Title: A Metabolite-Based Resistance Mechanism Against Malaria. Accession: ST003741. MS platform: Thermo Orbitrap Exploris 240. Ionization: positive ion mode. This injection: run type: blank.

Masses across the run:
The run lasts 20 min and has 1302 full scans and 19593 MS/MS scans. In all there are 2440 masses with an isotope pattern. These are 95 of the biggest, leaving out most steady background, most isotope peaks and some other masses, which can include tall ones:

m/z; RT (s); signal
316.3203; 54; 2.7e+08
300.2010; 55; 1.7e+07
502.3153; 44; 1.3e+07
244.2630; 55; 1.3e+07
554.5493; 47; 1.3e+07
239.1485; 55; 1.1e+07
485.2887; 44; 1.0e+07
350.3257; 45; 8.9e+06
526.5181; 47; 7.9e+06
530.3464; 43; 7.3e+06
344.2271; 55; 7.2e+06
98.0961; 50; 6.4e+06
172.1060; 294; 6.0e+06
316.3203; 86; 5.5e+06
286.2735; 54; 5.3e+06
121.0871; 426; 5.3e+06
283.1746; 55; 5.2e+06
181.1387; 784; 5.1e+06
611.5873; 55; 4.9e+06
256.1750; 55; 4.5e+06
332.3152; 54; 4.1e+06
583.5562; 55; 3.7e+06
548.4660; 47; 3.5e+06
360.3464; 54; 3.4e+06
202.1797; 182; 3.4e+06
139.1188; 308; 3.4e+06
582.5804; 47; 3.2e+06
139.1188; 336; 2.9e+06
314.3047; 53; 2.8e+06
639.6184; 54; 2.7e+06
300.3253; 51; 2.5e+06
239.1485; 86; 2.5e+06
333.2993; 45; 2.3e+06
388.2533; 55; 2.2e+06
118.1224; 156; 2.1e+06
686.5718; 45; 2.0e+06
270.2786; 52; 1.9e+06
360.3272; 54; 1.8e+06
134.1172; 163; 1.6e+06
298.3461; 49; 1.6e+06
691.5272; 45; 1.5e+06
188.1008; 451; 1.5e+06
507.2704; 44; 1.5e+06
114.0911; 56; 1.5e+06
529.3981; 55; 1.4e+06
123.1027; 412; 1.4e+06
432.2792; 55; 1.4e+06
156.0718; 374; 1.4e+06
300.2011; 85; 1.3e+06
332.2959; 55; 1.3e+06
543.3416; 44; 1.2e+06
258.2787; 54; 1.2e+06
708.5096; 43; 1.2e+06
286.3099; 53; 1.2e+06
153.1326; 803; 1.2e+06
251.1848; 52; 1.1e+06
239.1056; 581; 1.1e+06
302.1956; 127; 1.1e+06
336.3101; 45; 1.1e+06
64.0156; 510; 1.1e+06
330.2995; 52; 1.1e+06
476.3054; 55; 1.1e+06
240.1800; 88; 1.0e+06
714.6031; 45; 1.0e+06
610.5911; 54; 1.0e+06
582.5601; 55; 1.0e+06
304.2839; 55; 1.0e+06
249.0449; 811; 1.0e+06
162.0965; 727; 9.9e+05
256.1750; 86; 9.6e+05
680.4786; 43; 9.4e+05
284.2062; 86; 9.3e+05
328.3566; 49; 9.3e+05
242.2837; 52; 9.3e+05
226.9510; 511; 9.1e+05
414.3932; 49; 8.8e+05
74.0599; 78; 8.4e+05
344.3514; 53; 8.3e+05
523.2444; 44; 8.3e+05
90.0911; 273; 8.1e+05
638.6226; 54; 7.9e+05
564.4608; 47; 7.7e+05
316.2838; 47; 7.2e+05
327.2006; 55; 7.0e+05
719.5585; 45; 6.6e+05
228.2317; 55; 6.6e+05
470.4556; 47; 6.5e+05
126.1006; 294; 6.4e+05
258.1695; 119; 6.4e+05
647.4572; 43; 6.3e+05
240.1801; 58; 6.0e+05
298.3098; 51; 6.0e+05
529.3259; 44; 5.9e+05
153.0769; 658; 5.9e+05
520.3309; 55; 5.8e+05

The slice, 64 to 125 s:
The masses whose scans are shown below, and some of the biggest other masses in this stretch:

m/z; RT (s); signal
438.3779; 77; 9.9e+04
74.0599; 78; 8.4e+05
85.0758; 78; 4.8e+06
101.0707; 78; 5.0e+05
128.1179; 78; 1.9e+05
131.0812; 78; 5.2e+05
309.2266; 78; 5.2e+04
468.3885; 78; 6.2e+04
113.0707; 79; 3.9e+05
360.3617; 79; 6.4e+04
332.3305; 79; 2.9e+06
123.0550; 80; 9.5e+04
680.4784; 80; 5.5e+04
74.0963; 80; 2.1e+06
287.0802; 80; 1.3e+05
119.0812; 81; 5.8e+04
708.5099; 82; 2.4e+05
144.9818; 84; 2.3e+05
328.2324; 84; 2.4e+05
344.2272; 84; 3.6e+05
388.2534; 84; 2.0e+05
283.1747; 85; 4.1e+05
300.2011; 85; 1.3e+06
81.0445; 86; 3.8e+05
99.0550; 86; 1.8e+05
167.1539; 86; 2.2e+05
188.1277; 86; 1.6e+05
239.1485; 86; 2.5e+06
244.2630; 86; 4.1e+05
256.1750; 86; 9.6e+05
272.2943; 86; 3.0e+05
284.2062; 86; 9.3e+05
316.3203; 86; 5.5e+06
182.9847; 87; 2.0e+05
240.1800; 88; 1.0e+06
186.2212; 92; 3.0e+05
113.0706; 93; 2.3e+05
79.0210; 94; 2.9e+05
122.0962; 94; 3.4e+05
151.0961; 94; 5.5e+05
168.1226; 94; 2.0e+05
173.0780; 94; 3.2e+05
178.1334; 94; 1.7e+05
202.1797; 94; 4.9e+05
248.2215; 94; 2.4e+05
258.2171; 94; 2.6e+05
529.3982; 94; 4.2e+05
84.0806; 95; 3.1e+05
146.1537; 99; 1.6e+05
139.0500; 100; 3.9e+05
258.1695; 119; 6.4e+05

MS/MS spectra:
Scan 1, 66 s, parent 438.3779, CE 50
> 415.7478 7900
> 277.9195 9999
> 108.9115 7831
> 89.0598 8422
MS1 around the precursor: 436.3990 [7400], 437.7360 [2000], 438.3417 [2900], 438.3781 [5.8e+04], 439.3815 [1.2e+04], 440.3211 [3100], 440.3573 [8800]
Ion formula C23H52NO6+; adduct and structure open. A better scan would help confirm this. Some main peaks are unassigned, so the spectrum may be mixed.

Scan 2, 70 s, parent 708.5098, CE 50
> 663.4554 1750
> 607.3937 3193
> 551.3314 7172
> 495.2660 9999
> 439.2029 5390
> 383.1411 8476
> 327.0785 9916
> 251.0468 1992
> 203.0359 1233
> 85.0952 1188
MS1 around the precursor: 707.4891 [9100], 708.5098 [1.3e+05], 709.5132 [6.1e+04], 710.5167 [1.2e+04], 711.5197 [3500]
Tentative formulas, best first: C44H71NO4P+ 0.27.

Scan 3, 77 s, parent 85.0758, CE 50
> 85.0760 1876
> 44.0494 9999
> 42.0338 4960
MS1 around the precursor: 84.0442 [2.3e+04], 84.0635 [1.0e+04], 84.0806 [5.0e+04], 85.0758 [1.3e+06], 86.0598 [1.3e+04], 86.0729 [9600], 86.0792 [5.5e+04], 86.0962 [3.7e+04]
Ion formula C4H9N2+; adduct and structure open. Estimated probability 0.98.
Peak formulas, by exact mass: m/z 85.0760 C4H9N2+ precursor; m/z 44.0494 C2H6N+ (C2H3N lost); m/z 42.0338 C2H4N+ (C2H5N lost)

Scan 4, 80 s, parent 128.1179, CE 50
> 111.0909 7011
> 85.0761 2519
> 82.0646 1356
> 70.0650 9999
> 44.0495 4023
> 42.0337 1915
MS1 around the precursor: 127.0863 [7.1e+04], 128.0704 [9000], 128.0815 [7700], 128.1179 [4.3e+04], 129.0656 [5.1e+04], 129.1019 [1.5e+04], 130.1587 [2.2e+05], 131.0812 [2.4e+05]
Ion formula C6H14N3+; adduct and structure open. Estimated probability 1.00.
Peak formulas, by exact mass: m/z 111.0909 C6H11N2+ (NH3 lost); m/z 85.0761 C4H9N2+ (C2H5N lost); m/z 82.0646 C5H8N+ (CH6N2 lost); m/z 70.0650 C4H8N+ (C2H6N2 lost); m/z 44.0495 C2H6N+ (C4H8N2 lost); m/z 42.0337 C2H4N+ (C4H10N2 lost)

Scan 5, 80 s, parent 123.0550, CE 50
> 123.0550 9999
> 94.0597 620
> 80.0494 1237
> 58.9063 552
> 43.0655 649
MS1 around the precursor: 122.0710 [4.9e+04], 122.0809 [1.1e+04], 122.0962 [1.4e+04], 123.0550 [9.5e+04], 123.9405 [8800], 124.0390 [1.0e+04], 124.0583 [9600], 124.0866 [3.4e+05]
Likely formula C6H6N2O ([M+H]+, ion C6H7N2O+).

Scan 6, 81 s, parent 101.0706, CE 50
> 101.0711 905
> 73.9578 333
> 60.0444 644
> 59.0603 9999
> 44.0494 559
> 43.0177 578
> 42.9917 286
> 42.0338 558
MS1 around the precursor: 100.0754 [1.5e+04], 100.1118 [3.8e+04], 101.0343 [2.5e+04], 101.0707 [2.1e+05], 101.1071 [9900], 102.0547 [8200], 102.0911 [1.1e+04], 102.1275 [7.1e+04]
Likely formula C4H8N2O ([M+H]+, ion C4H9N2O+). Estimated probability 0.99.
Peak formulas, by exact mass: m/z 101.0711 C4H9N2O+ precursor; m/z 60.0444 C2H6NO+ (C2H3N lost); m/z 59.0603 C2H7N2+ (C2H2O lost); m/z 44.0494 C2H6N+ (C2H3NO lost); m/z 43.0177 C2H3O+ (C2H6N2 lost); m/z 42.0338 C2H4N+ (C2H5NO lost)

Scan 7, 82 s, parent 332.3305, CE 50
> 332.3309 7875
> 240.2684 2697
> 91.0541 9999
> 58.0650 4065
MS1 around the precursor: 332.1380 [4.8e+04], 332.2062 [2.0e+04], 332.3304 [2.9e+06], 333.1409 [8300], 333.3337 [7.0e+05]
[M]+ of C23H42N: Benzyl-dimethyl-tetradecylammonium, CCCCCCCCCCCCCC[N+](C)(C)Cc1ccccc1, or an isomer much like it. Estimated probability 0.97. Likely class: Benzene and substituted derivatives.
Peak formulas, by exact mass: m/z 332.3309 C23H42N+ precursor; m/z 240.2684 C16H34N+ (C7H8 lost); m/z 91.0541 C7H7+; m/z 58.0650 C3H8N+

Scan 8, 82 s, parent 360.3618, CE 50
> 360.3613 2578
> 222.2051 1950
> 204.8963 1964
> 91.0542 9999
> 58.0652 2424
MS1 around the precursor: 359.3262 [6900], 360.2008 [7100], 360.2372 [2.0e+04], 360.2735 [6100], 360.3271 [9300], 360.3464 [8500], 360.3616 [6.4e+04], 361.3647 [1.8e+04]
Ion formula C25H46N+; adduct and structure open. Estimated probability 1.00.
Peak formulas, by exact mass: m/z 360.3613 C25H46N+ precursor; m/z 91.0542 C7H7+; m/z 58.0652 C3H8N+

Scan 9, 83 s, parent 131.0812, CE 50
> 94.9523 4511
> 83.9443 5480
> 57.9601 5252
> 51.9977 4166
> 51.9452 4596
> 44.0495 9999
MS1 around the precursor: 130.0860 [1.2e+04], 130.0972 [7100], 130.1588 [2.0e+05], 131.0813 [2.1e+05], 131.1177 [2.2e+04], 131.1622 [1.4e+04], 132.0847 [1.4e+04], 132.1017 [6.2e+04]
Ion formula C5H11N2O2+; adduct and structure open. This ion alone may not settle the call.

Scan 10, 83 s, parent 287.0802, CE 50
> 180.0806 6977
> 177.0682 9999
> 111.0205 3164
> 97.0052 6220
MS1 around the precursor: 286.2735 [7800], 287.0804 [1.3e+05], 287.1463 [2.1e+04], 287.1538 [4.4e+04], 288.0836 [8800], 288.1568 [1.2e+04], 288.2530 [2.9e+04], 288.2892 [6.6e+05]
Tentatively CCC1(COP(C)(=O)OC)COP(C)(=O)OC1 (C9H20O6P2, [M+H]+). A better scan would help confirm this. Estimated probability 0.66.
Possible structures for C9H20O6P2 [M+H]+ (probability): CCC1(COP(C)(=O)OC)COP(C)(=O)OC1 (66%); other (34%)
Peak formulas, by exact mass: m/z 177.0682 C7H14O3P+; m/z 111.0205 C2H8O3P+; m/z 97.0052 CH6O3P+

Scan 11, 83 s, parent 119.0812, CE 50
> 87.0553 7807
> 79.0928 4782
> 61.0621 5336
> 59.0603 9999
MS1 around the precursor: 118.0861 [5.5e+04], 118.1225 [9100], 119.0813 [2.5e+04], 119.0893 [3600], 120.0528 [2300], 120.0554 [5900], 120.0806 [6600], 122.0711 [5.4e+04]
Likely formula C4H10N2O2 ([M+H]+, ion C4H11N2O2+). Estimated probability 0.85.
Peak formulas, by exact mass: m/z 87.0553 C3H7N2O+ (CH4O lost); m/z 59.0603 C2H7N2+ (C2H4O2 lost)

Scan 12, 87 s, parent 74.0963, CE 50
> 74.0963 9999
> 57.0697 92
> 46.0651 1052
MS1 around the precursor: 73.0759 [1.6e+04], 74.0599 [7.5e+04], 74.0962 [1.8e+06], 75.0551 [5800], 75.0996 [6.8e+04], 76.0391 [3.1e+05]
Ion formula C4H12N+; adduct and structure open. Estimated probability 1.00. Likely class: Organonitrogen compounds.
Peak formulas, by exact mass: m/z 74.0963 C4H12N+ precursor; m/z 57.0697 C4H9+ (NH3 lost); m/z 46.0651 C2H8N+ (C2H4 lost)

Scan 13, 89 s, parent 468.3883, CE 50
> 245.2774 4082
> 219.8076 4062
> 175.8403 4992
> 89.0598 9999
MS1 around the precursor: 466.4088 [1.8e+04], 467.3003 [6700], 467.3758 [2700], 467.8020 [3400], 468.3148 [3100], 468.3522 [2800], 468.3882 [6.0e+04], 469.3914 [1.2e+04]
Ion formula C24H54NO7+; adduct and structure open. A better scan would help confirm this. Some main peaks are unassigned, so the spectrum may be mixed.

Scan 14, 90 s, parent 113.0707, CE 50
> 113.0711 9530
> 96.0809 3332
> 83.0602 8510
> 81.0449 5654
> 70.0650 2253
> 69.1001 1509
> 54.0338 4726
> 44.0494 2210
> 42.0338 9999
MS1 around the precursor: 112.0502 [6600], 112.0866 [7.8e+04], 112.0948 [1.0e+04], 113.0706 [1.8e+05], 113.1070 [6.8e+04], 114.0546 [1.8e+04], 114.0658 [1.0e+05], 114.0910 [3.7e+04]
Likely formula C5H8N2O ([M+H]+, ion C5H9N2O+). Estimated probability 0.73.
Peak formulas, by exact mass: m/z 113.0711 C5H9N2O+ precursor; m/z 83.0602 C4H7N2+ (CH2O lost); m/z 81.0449 C4H5N2+ (CH4O lost); m/z 70.0650 C4H8N+ (HNCO lost); m/z 54.0338 C3H4N+ (C2H5NO lost); m/z 44.0494 C2H6N+ (C3H3NO lost); m/z 42.0338 C2H4N+ (C3H5NO lost)

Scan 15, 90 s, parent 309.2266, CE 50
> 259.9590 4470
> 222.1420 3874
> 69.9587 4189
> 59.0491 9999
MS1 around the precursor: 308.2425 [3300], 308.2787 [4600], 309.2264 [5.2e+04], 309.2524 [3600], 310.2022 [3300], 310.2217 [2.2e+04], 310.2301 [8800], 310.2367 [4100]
Tentative composition C15H33O6+. A better scan would help confirm this. Some main peaks are unassigned, so the spectrum may be mixed.

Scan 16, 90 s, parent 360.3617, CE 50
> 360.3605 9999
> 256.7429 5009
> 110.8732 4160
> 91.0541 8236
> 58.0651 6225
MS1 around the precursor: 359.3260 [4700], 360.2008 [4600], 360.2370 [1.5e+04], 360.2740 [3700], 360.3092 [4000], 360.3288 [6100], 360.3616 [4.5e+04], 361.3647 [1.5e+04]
Tentatively Cetalkonium, CCCCCCCCCCCCCCCC[N+](C)(C)Cc1ccccc1 or a related isomer (C25H46N, [M]+). Estimated probability 0.67. Likely class: Benzene and substituted derivatives.
Possible structures for C25H46N [M]+ (probability): Cetalkonium, CCCCCCCCCCCCCCCC[N+](C)(C)Cc1ccccc1 (32%); other (68%)
Peak formulas, by exact mass: m/z 360.3605 C25H46N+ precursor; m/z 91.0541 C7H7+; m/z 58.0651 C3H8N+

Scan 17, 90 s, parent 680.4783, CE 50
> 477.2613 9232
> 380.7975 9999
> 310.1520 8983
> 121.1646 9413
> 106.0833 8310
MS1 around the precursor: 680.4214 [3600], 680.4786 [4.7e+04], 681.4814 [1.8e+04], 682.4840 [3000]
Tentative composition C42H67NO4P+. This ion alone may not settle the call. Some main peaks are unassigned, so the spectrum may be mixed.

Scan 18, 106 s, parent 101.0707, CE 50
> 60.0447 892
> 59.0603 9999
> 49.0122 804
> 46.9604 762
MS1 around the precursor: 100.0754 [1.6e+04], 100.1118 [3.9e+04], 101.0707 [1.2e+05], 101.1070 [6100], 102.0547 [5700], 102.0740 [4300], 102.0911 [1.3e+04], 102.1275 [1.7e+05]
Likely formula C4H8N2O ([M+H]+, ion C4H9N2O+). A better scan would help confirm this. Estimated probability 0.92.
Peak formulas, by exact mass: m/z 60.0447 C2H6NO+ (C2H3N lost); m/z 59.0603 C2H7N2+ (C2H2O lost)

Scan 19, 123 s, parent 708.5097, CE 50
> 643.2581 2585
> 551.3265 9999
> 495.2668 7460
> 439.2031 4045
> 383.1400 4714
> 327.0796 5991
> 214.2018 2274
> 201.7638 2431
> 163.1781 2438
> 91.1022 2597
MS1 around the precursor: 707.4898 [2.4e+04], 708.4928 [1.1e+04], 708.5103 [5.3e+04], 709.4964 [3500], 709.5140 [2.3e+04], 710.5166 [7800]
Tentative formulas, best first: C44H71NO4P+ 0.23.

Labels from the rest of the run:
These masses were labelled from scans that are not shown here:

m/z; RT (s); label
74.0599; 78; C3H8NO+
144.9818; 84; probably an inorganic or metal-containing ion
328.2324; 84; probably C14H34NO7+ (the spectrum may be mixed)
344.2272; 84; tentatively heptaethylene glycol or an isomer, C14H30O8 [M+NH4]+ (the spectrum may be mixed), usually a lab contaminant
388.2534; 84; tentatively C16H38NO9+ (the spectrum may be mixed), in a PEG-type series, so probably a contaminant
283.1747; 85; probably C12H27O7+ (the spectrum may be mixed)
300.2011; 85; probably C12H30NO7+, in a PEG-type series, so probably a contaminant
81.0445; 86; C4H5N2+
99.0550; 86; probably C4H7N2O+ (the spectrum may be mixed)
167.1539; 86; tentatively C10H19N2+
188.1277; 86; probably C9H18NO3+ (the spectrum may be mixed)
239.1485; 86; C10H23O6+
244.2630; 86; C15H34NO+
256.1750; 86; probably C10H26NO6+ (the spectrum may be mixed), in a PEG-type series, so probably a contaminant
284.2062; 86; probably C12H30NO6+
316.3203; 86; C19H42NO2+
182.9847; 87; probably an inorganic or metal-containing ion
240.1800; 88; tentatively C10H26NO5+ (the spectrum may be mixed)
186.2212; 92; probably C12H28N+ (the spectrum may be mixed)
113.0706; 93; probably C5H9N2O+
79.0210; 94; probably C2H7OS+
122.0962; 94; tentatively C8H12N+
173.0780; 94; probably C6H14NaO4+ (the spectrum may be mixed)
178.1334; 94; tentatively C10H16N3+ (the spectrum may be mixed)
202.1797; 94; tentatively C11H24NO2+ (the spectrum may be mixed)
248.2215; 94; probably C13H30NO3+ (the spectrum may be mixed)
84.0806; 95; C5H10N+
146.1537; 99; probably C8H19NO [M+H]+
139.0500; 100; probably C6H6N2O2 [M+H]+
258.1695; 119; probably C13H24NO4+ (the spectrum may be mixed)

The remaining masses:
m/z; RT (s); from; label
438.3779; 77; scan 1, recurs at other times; probably C23H52NO6+ (the spectrum may be mixed) (perhaps background, or a peak's tail)
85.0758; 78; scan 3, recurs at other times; C4H9N2+ (perhaps background, or a peak's tail)
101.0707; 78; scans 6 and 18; probably C4H8N2O [M+H]+
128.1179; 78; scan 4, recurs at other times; C6H14N3+ (perhaps background, or a peak's tail)
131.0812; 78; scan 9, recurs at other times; probably C5H11N2O2+ (perhaps background, or a peak's tail)
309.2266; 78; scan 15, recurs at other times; tentatively C15H33O6+ (the spectrum may be mixed) (perhaps background, or a peak's tail)
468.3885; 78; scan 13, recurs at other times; probably C24H54NO7+ (the spectrum may be mixed) (perhaps background, or a peak's tail)
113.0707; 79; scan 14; probably C5H8N2O [M+H]+
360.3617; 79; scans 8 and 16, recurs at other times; tentatively Cetalkonium or an isomer, C25H46N [M]+, usually a lab contaminant (perhaps background, or a peak's tail)
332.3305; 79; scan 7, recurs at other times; Benzyl-dimethyl-tetradecylammonium or an isomer, C23H42N [M]+, usually a lab contaminant (perhaps background, or a peak's tail)
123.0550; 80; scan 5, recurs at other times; probably C6H6N2O [M+H]+ (perhaps background, or a peak's tail)
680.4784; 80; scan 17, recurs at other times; tentatively C42H67NO4P+ (the spectrum may be mixed) (perhaps background, or a peak's tail)
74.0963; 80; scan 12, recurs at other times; C4H12N+ (perhaps background, or a peak's tail)
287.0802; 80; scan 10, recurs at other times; tentatively CCC1(COP(C)(=O)OC)COP(C)(=O)OC1, C9H20O6P2 [M+H]+, usually a lab contaminant (perhaps background, or a peak's tail)
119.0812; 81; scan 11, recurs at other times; probably C4H10N2O2 [M+H]+ (perhaps background, or a peak's tail)
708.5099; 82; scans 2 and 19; not assigned
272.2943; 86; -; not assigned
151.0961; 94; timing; probably [M+H]+ of the molecule that gives 173.0780 (C6H14O4)
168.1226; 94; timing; probably [M+NH4]+ of the molecule that gives 173.0780 (C6H14O4)
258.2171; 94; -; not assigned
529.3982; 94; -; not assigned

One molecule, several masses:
- At 94 s, 3 masses probably come from one molecule, C6H14O4: 173.0780 [M+Na]+, 151.0961 [M+H]+ and 168.1226 [M+NH4]+.